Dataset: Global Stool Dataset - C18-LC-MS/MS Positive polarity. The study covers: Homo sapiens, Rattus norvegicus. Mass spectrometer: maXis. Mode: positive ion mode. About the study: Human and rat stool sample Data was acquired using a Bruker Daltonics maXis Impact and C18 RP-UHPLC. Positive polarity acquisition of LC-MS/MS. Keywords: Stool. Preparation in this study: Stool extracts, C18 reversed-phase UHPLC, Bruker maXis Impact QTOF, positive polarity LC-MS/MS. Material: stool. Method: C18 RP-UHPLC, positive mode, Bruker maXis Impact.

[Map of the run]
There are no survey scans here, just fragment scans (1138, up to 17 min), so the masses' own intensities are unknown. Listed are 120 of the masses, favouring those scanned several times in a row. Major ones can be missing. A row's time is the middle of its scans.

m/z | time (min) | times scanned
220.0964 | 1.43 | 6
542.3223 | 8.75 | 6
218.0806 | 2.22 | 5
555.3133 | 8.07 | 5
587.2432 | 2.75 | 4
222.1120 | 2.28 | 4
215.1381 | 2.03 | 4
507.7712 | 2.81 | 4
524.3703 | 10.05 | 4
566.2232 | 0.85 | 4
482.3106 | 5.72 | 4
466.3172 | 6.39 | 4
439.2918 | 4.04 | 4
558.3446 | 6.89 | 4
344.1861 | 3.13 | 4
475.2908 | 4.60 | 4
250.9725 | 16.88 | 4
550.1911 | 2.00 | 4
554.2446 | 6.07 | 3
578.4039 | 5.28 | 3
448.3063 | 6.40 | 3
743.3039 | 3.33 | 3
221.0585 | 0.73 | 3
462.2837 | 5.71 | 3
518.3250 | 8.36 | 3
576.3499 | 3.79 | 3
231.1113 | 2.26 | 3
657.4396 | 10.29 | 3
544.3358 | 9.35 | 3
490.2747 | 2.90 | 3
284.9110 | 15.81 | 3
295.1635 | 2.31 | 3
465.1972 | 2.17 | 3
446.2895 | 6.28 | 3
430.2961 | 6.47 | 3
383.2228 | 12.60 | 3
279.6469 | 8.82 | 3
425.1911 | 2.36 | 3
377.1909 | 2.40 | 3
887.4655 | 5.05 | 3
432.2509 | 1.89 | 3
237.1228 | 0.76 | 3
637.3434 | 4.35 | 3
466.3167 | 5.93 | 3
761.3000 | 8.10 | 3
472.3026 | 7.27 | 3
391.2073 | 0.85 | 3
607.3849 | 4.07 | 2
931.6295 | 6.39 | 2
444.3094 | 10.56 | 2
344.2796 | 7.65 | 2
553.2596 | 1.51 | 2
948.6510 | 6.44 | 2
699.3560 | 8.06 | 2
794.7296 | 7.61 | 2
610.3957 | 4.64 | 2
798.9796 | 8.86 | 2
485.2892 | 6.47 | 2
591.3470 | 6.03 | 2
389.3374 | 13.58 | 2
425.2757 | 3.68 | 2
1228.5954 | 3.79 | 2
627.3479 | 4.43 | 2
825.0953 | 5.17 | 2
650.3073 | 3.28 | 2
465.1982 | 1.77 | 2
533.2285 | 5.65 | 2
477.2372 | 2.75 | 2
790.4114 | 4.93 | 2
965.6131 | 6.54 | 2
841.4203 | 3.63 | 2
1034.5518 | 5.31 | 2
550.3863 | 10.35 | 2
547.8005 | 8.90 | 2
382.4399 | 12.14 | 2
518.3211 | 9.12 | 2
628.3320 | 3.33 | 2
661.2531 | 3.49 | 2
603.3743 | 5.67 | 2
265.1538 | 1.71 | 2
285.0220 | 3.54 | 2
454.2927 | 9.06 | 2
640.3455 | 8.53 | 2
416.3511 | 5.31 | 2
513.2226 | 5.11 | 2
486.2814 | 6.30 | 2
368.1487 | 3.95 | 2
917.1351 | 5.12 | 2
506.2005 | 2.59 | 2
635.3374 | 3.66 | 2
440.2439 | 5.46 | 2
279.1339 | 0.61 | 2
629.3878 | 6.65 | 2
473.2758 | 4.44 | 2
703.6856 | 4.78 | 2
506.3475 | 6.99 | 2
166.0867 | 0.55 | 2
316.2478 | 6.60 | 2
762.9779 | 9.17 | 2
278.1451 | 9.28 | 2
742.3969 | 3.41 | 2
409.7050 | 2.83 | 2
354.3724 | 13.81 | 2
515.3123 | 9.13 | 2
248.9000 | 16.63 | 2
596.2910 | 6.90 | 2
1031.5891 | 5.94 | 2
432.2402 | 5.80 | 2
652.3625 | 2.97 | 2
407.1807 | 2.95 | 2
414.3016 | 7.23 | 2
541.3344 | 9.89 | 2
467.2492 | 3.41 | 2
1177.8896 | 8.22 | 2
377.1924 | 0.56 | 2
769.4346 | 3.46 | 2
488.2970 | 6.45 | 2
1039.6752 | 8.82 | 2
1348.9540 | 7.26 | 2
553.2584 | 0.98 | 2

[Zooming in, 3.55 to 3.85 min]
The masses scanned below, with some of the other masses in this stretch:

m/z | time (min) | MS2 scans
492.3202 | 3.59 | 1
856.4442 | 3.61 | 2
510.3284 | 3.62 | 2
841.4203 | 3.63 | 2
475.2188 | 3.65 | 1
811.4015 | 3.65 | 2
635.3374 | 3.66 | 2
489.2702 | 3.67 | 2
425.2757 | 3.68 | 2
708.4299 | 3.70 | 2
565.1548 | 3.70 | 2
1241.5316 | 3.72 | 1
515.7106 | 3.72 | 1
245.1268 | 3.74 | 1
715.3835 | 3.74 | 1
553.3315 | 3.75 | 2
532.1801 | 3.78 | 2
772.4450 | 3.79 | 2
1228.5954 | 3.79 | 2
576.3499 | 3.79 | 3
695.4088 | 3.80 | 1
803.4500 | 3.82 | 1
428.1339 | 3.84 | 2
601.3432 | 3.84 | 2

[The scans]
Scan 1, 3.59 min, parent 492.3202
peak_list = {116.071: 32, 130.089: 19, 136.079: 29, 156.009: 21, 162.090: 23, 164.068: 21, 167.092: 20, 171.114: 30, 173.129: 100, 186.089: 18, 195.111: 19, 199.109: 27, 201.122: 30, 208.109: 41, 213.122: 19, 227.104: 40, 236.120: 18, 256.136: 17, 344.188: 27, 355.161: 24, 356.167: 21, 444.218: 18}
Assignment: Best ion formula, uncertain: C25H42N5O5+. This ion alone may not settle the call. Confidence 0.62.
Annotated peaks: 116.071 C5H10NO2+ | 162.090 C8H10N4+• | 173.129 C8H17N2O2+ | 199.109 C9H15N2O3+ | 201.122 C9H17N2O3+ | 208.109 C12H16O3+• | 227.104 C10H15N2O4+ | 236.120 C17H16O+• | 344.188 C23H24N2O+•

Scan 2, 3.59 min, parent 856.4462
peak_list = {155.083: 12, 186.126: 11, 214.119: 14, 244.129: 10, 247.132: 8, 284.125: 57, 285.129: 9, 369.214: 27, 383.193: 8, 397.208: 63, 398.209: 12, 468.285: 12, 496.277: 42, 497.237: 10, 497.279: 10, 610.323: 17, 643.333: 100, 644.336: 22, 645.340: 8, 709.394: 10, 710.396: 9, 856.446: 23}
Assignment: C37H62N9O14+; most likely C37H61N9O14 as [M+H]+. No structure assigned. Confidence 0.82. Class: Carboxylic acids and derivatives.
Annotated peaks: 214.119 C9H16N3O3+ | 247.132 C15H19O3+ | 856.446 C37H62N9O14+ precursor
Chance of each structure for C37H61N9O14 [M+H]+: CCC(C)C(NC(=O)C(CCC(=O)O)NC(=O)CNC(=O)C1CCCN1C(=O)C(NC(=O)C(N)CC(N)=O)C(C)C)C(=O)NC(C(=O)NC(CCC(=O)O)C(=O)O)C(C)C (in silico) 7% | CC(C)CC(NC(=O)C(CCC(=O)O)NC(=O)CNC(=O)C1CCCN1C(=O)C(NC(=O)C(N)CC(N)=O)C(C)C)C(=O)NC(C(=O)NC(CCC(=O)O)C(=O)O)C(C)C (in silico) 4% | something else 89%

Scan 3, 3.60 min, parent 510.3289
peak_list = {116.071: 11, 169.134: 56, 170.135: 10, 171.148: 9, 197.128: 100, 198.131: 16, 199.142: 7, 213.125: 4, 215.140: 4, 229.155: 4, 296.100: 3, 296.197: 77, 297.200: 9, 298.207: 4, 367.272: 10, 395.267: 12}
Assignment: C25H44N5O6+; most likely C25H43N5O6 as [M+H]+. No structure assigned. Confidence 0.98. Class: Polypeptides.
Annotated peaks: 116.071 C5H10NO2+ | 169.134 C9H17N2O+ | 171.148 C9H19N2O+ | 197.128 C10H17N2O2+ | 229.155 C11H21N2O3+ | 296.197 C15H26N3O3+ | 367.272 C24H35N2O+
Chance of each structure for C25H43N5O6 [M+H]+: CC(C)C(NC(=O)C1CCCN1)C(=O)NC(C(=O)NC(C(=O)N1CCCC1C(=O)O)C(C)C)C(C)C (in silico) 16% | CC(C)C(N)C(=O)NC(C(=O)N1CCCC1C(=O)NC(C(=O)N1CCCC1C(=O)O)C(C)C)C(C)C 8% | CC(C)C(N)C(=O)NC(C(=O)NC(C(=O)N1CCCC1C(=O)N1CCCC1C(=O)O)C(C)C)C(C)C 7% | something else 69%

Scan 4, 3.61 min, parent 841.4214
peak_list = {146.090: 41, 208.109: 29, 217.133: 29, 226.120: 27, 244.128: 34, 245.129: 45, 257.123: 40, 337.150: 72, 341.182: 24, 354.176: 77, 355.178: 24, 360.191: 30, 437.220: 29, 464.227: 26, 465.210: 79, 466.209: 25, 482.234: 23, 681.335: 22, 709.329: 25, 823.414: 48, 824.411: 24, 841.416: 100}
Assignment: Neutral losses: H2O to 823.414. No formula scored well. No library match.

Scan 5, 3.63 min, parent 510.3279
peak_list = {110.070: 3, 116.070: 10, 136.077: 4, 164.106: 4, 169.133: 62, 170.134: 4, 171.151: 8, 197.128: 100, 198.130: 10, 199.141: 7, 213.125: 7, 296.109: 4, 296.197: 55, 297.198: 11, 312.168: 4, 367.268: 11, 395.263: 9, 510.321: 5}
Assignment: C25H44N5O6+; most likely C25H43N5O6 as [M+H]+. No structure assigned. Confidence 0.97. Class: Polypeptides.
Annotated peaks: 116.070 C5H10NO2+ | 164.106 C10H14NO+ | 169.133 C9H17N2O+ | 197.128 C10H17N2O2+ | 296.197 C15H26N3O3+ | 367.268 C19H35N4O3+ | 395.263 C20H35N4O4+
Chance of each structure for C25H43N5O6 [M+H]+: CC(C)C(NC(=O)C1CCCN1)C(=O)NC(C(=O)NC(C(=O)N1CCCC1C(=O)O)C(C)C)C(C)C (in silico) 16% | CC(C)C(N)C(=O)NC(C(=O)N1CCCC1C(=O)NC(C(=O)N1CCCC1C(=O)O)C(C)C)C(C)C 8% | CC(C)C(N)C(=O)NC(C(=O)NC(C(=O)N1CCCC1C(=O)N1CCCC1C(=O)O)C(C)C)C(C)C 7% | something else 69%

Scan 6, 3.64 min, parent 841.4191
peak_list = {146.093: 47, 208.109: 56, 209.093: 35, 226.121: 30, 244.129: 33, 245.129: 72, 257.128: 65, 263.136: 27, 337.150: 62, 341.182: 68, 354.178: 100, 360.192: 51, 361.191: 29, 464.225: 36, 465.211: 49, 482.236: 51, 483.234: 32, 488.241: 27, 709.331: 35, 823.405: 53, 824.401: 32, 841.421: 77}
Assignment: Neutral losses: H2O to 823.405. No formula scored well. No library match.

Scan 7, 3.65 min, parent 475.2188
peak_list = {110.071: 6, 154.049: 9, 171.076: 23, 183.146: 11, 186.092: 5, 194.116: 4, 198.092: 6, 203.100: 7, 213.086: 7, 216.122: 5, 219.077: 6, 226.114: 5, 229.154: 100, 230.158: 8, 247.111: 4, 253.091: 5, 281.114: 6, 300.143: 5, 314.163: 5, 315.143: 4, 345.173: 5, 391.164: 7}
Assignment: Best ion formula, uncertain: C23H31N4O7+. This ion alone may not settle the call. Confidence 0.76.
Annotated peaks: 110.071 C5H8N3+ | 154.049 C7H8NO3+ | 171.076 C7H11N2O3+ | 186.092 C12H12NO+ | 198.092 C13H12NO+ | 213.086 C9H13N2O4+ | 216.122 C10H18NO4+ | 219.077 C11H11N2O3+ | 229.154 C11H21N2O3+ | 247.111 C18H15O+ | 281.114 C13H17N2O5+ | 300.143 C14H22NO6+ | 314.163 C21H20N3+ | 345.173 C21H21N4O+

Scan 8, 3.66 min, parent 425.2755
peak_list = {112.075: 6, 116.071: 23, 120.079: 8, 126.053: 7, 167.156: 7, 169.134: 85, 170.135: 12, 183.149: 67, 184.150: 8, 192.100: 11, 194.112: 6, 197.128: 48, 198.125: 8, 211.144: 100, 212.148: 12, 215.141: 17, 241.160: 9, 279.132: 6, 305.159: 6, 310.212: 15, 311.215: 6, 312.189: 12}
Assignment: C21H37N4O5+; most likely C21H36N4O5 as [M+H]+. No structure assigned. Confidence 0.96.
Annotated peaks: 112.075 C6H10NO+ | 116.071 C5H10NO2+ | 120.079 C8H10N+ | 169.134 C9H17N2O+ | 183.149 C10H19N2O+ | 194.112 C6H16N3O4+ | 197.128 C10H17N2O2+ | 211.144 C11H19N2O2+ | 215.141 C13H17N3+• | 279.132 C14H19N2O4+ | 310.212 C16H28N3O3+ | 312.189 C15H26N3O4+
Chance of each structure for C21H36N4O5 [M+H]+: CC(C)CC(N)C(=O)N1CCCC1C(=O)NC(C(=O)N1CCCC1C(=O)O)C(C)C (in silico) 14% | CCC(C)C(N)C(=O)N1CCCC1C(=O)NC(C(=O)N1CCCC1C(=O)O)C(C)C (in silico) 4% | something else 82%

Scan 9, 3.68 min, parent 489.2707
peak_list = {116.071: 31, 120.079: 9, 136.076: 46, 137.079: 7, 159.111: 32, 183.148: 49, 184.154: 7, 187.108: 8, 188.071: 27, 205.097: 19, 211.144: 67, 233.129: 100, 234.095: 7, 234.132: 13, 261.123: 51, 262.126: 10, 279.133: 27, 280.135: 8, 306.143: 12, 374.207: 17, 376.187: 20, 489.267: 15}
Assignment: [M+H]+ of C25H36N4O6; a weak lead is CC(C)CC(N)C(=O)N1CCCC1C(=O)NC(Cc1ccc(O)cc1)C(=O)N1CCCC1C(=O)O or something close to it. Confidence 0.52. Class: Polypeptides.
Annotated peaks: 116.071 C5H10NO2+ | 120.079 C8H10N+ | 136.076 C8H10NO+ | 159.111 C7H15N2O2+ | 183.148 C10H19N2O+ | 187.108 C8H15N2O3+ | 188.071 C11H10NO2+ | 205.097 C11H13N2O2+ | 211.144 C11H19N2O2+ | 233.129 C13H17N2O2+ | 261.123 C14H17N2O3+ | 279.133 C14H19N2O4+ | 306.143 C15H20N3O4+ | 374.207 C20H28N3O4+ | 376.187 C19H26N3O5+ | 489.267 C25H37N4O6+ precursor
Chance of each structure for C25H36N4O6 [M+H]+: CC(C)CC(N)C(=O)N1CCCC1C(=O)NC(Cc1ccc(O)cc1)C(=O)N1CCCC1C(=O)O 34% | CCC(C)C(N)C(=O)N1CCCC1C(=O)NC(Cc1ccc(O)cc1)C(=O)N1CCCC1C(=O)O (in silico) 6% | something else 60%

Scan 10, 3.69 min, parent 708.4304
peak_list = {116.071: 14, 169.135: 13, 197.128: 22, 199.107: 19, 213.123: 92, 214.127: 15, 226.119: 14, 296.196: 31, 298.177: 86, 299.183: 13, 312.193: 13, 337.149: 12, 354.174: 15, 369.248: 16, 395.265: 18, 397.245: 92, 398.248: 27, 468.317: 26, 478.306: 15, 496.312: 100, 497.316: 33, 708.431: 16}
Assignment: [M+H]+ of C34H57N7O9; probably CC(C)C(NC(=O)C(NC(=O)C1CCCN1C(=O)C(N)C(C)O)C(C)C)C(=O)NC(C(=O)N1CCCC1C(=O)N1CCCC1C(=O)O)C(C)C or a near isomer. Confidence 0.78. Class: Polypeptides.
Annotated peaks: 116.071 C5H10NO2+ | 197.128 C10H17N2O2+ | 199.107 C9H15N2O3+ | 213.123 C10H17N2O3+ | 226.119 C10H16N3O3+ | 296.196 C15H26N3O3+ | 496.312 C24H42N5O6+ | 708.431 C34H58N7O9+ precursor

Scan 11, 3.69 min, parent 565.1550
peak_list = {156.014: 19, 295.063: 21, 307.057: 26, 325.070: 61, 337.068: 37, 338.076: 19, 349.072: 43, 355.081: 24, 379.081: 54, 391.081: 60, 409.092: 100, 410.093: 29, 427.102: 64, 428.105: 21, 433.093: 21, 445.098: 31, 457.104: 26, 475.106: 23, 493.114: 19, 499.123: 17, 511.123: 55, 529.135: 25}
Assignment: Composition C26H29O14+; not identified further. Confidence 1.00. Class: Flavonoids.
Annotated peaks: 295.063 C10H15O10+ | 325.070 C18H13O6+ | 337.068 C19H13O6+ | 338.076 C19H14O6+• | 355.081 C19H15O7+ | 427.102 C22H19O9+ | 433.093 C24H17O8+ | 445.098 C18H21O13+ | 475.106 C19H23O14+ loss of C7H6 | 493.114 C26H21O10+ | 499.123 C25H23O11+ | 511.123 C26H23O11+ loss of 3 H2O | 529.135 C26H25O12+ loss of 2 H2O

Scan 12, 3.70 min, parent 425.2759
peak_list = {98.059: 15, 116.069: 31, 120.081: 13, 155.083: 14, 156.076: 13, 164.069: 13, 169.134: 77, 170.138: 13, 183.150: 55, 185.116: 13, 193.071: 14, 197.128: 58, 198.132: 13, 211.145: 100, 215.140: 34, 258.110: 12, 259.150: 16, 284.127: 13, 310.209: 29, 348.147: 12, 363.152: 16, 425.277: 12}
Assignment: C21H37N4O5+; most likely C21H36N4O5 as [M+H]+. No structure assigned. A better scan would help confirm this. Confidence 0.93.
Annotated peaks: 98.059 C5H8NO+ | 120.081 C8H10N+ | 156.076 C6H10N3O2+ | 164.069 C9H10NO2+ | 169.134 C9H17N2O+ | 193.071 C8H9N4O2+ | 197.128 C10H17N2O2+ | 211.145 C11H19N2O2+ | 215.140 C13H17N3+• | 258.110 C10H16N3O5+ | 425.277 C21H37N4O5+ precursor
Chance of each structure for C21H36N4O5 [M+H]+: CC(C)CC(N)C(=O)N1CCCC1C(=O)NC(C(=O)N1CCCC1C(=O)O)C(C)C (in silico) 13% | CCC(C)C(N)C(=O)N1CCCC1C(=O)NC(C(=O)N1CCCC1C(=O)O)C(C)C (in silico) 4% | something else 83%

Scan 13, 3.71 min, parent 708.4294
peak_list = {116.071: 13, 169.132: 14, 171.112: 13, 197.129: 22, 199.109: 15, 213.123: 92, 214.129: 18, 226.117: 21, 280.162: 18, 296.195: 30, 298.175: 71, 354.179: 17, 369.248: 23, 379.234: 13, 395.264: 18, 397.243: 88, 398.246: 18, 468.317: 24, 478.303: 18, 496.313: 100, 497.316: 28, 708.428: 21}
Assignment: [M+H]+ of C34H57N7O9; probably CC(C)C(NC(=O)C(NC(=O)C1CCCN1C(=O)C(N)C(C)O)C(C)C)C(=O)NC(C(=O)N1CCCC1C(=O)N1CCCC1C(=O)O)C(C)C or a near isomer. Confidence 0.78. Class: Polypeptides.
Annotated peaks: 116.071 C5H10NO2+ | 171.112 C8H15N2O2+ | 197.129 C10H17N2O2+ | 199.109 C12H13N3+• | 213.123 C10H17N2O3+ | 226.117 C10H16N3O3+ | 280.162 C9H22N5O5+ | 296.195 C15H26N3O3+ | 708.428 C34H58N7O9+ precursor

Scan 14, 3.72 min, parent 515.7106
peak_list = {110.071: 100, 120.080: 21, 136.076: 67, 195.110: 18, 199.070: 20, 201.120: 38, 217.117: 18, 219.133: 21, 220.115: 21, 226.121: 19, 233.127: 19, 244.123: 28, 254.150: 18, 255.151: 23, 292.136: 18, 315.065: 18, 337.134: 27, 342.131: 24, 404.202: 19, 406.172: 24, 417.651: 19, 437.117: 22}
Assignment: By mass alone: 120.080 C8H10N+. Possible markers: 120.080 (phenylalanine immonium). No formula scored well. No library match.

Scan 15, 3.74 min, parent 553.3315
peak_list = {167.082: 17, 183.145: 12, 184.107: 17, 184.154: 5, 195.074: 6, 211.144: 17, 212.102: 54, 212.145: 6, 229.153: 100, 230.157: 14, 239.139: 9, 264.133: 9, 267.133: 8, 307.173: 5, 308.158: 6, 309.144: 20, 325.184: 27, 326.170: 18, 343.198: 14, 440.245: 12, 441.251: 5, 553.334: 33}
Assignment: C26H45N6O7+; most likely C26H44N6O7 as [M+H]+. No structure assigned. Confidence 0.98.
Annotated peaks: 167.082 C8H11N2O2+ | 211.144 C11H19N2O2+ | 212.102 C9H14N3O3+ | 229.153 C11H21N2O3+ | 239.139 C12H19N2O3+ | 264.133 C13H18N3O3+ | 309.144 C15H21N2O5+ | 326.170 C15H24N3O5+ | 343.198 C15H27N4O5+ | 441.251 C24H33N4O4+ | 553.334 C26H45N6O7+ precursor

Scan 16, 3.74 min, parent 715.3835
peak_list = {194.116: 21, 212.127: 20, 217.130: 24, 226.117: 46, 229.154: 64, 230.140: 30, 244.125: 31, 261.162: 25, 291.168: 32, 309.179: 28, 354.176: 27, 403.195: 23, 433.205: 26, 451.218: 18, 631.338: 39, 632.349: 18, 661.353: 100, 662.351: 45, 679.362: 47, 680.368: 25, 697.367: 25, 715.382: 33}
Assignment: Neutral losses: 2 H2O to 679.362, 3 H2O to 661.353. No formula scored well. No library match.

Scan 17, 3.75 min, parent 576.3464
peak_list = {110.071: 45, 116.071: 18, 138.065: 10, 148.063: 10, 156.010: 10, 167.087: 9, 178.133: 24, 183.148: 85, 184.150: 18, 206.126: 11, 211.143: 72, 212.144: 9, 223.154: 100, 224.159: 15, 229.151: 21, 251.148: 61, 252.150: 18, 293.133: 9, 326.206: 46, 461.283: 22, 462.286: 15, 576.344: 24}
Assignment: C28H46N7O6+; most likely C28H45N7O6 as [M+H]+. No structure assigned. Confidence 0.97. Class: Polypeptides.
Annotated peaks: 110.071 C5H8N3+ | 116.071 C5H10NO2+ | 178.133 C10H16N3+ | 183.148 C10H19N2O+ | 461.283 C23H37N6O4+ | 576.344 C28H46N7O6+ precursor
Chance of each structure for C28H45N7O6 [M+H]+: CC(C)CC(NC(=O)C1CCCN1C(=O)C(CC(C)C)NC(=O)C(N)Cc1cnc[nH]1)C(=O)N1CCCC1C(=O)O 13% | CCC(C)C(NC(=O)C1CCCN1C(=O)C(NC(=O)C(N)Cc1cnc[nH]1)C(C)CC)C(=O)N1CCCC1C(=O)O (in silico) 4% | CCC(C)C(NC(=O)C(N)Cc1cnc[nH]1)C(=O)N1CCCC1C(=O)NC(CC(C)C)C(=O)N1CCCC1C(=O)O (in silico) 3% | something else 80%

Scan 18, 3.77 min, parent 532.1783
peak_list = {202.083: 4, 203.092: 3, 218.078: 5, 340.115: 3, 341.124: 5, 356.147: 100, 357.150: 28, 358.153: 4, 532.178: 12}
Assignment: Neutral losses: C6H8O6 to 356.147. Ranked ion formulas (unconfirmed): C24H31NNaO11+, score 0.16. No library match.

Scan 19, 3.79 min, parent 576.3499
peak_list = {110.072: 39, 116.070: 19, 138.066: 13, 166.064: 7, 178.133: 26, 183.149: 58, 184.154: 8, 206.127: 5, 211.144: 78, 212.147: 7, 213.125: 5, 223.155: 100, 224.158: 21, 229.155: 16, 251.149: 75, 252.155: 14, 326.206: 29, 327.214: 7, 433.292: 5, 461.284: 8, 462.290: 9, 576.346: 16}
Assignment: C28H46N7O6+; most likely C28H45N7O6 as [M+H]+. No structure assigned. Confidence 0.99. Class: Polypeptides.
Annotated peaks: 110.072 C5H8N3+ | 116.070 C5H10NO2+ | 138.066 C6H8N3O+ | 166.064 C12H8N+ | 178.133 C10H16N3+ | 183.149 C10H19N2O+ | 211.144 C11H19N2O2+ | 229.155 C11H21N2O3+ | 461.284 C23H37N6O4+ | 576.346 C28H46N7O6+ precursor
Chance of each structure for C28H45N7O6 [M+H]+: CC(C)CC(NC(=O)C1CCCN1C(=O)C(CC(C)C)NC(=O)C(N)Cc1cnc[nH]1)C(=O)N1CCCC1C(=O)O 13% | CCC(C)C(NC(=O)C1CCCN1C(=O)C(NC(=O)C(N)Cc1cnc[nH]1)C(C)CC)C(=O)N1CCCC1C(=O)O (in silico) 4% | CCC(C)C(NC(=O)C(N)Cc1cnc[nH]1)C(=O)N1CCCC1C(=O)NC(CC(C)C)C(=O)N1CCCC1C(=O)O (in silico) 3% | something else 80%

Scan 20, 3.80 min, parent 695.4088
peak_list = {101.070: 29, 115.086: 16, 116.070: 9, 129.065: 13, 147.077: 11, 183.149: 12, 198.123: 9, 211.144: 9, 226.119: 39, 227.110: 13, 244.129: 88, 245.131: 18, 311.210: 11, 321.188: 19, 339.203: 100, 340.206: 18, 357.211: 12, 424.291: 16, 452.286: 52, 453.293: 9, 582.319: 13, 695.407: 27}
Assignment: By mass alone: 116.070 C5H10NO2+, 115.086 C5H11N2O+, 101.070 C4H9N2O+. No formula scored well. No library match.

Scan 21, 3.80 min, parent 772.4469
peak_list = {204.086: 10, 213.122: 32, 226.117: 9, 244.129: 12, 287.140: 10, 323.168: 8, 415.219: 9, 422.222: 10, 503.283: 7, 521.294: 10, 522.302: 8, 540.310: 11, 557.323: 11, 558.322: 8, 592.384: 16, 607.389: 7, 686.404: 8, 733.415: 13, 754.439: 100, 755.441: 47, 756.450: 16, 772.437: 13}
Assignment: Best ion formula, uncertain: C39H66NO14+. Confidence 0.53.
Annotated peaks: 204.086 C8H14NO5+ | 323.168 C14H27O8+ | 422.222 C30H30O2+• | 503.283 C25H43O10+ | 521.294 C25H45O11+ | 592.384 C33H54NO8+ | 686.404 C35H60NO12+ loss of C4H6O2 | 754.439 C39H64NO13+ loss of H2O | 772.437 C39H66NO14+ precursor

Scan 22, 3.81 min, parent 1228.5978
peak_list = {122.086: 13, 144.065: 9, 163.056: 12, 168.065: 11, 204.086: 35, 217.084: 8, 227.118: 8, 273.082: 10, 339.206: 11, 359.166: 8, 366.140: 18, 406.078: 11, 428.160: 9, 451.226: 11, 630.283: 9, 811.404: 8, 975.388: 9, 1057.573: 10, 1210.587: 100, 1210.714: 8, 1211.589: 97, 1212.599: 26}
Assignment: C56H94NO28+; most likely C56H93NO28 as [M+H]+. No structure assigned. Confidence 0.70. Class: Steroids and steroid derivatives. A better scan would help confirm this.
Annotated peaks: 144.065 C6H10NO3+ | 168.065 C8H10NO3+ | 204.086 C8H14NO5+ | 273.082 C8H17O10+ | 339.206 C18H29NO5+• | 366.140 C14H24NO10+ | 406.078 C18H16NO10+ | 451.226 C31H31O3+ | 975.388 C41H67O26+ | 1057.573 C50H89O23+ | 1210.587 C56H92NO27+ loss of H2O | 1211.589 C56H93NO27+•

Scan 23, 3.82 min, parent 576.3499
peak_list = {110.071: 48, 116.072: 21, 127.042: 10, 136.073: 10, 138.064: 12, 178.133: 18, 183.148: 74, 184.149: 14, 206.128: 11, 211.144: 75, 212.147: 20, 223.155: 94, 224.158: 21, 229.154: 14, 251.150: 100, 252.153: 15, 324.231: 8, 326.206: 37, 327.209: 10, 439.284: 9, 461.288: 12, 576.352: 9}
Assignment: C28H46N7O6+; most likely C28H45N7O6 as [M+H]+. No structure assigned. Confidence 0.97. Class: Polypeptides.
Annotated peaks: 110.071 C5H8N3+ | 127.042 C9H5N+• | 178.133 C10H16N3+ | 183.148 C10H19N2O+ | 206.128 C11H16N3O+ | 211.144 C11H19N2O2+ | 229.154 C11H21N2O3+ | 324.231 C22H30NO+ | 439.284 C24H35N6O2+ | 576.352 C28H46N7O6+ precursor
Chance of each structure for C28H45N7O6 [M+H]+: CC(C)CC(NC(=O)C1CCCN1C(=O)C(CC(C)C)NC(=O)C(N)Cc1cnc[nH]1)C(=O)N1CCCC1C(=O)O 13% | CCC(C)C(NC(=O)C1CCCN1C(=O)C(NC(=O)C(N)Cc1cnc[nH]1)C(C)CC)C(=O)N1CCCC1C(=O)O (in silico) 4% | CCC(C)C(NC(=O)C(N)Cc1cnc[nH]1)C(=O)N1CCCC1C(=O)NC(CC(C)C)C(=O)N1CCCC1C(=O)O (in silico) 3% | something else 80%

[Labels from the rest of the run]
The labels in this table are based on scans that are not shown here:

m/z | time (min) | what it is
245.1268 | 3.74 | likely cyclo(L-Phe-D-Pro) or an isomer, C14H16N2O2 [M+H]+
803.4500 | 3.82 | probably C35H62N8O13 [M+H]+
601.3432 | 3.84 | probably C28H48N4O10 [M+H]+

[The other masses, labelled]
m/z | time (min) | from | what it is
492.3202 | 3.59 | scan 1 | tentatively C25H42N5O5+
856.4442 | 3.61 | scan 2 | probably C37H61N9O14 [M+H]+
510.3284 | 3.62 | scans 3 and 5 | probably C25H43N5O6 [M+H]+
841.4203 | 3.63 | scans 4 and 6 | unknown
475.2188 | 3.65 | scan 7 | tentatively C23H31N4O7+
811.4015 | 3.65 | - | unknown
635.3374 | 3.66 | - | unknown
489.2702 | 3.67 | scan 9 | tentatively CC(C)CC(N)C(=O)N1CCCC1C(=O)NC(Cc1ccc(O)cc1)C(=O)N1CCCC1C(=O)O or an isomer, C25H36N4O6 [M+H]+
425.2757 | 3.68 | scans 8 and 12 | probably C21H36N4O5 [M+H]+
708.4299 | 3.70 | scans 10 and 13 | likely CC(C)C(NC(=O)C(NC(=O)C1CCCN1C(=O)C(N)C(C)O)C(C)C)C(=O)NC(C(=O)N1CCCC1C(=O)N1CCCC1C(=O)O)C(C)C or an isomer, C34H57N7O9 [M+H]+
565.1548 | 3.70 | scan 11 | C26H29O14+
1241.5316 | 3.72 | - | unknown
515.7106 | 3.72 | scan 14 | unknown
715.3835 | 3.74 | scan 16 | unknown
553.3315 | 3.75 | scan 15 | probably C26H44N6O7 [M+H]+
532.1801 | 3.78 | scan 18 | unknown
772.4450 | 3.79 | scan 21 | tentatively C39H66NO14+
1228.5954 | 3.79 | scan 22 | probably C56H93NO28 [M+H]+
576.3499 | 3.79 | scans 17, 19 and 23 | probably C28H45N7O6 [M+H]+
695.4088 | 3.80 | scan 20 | unknown
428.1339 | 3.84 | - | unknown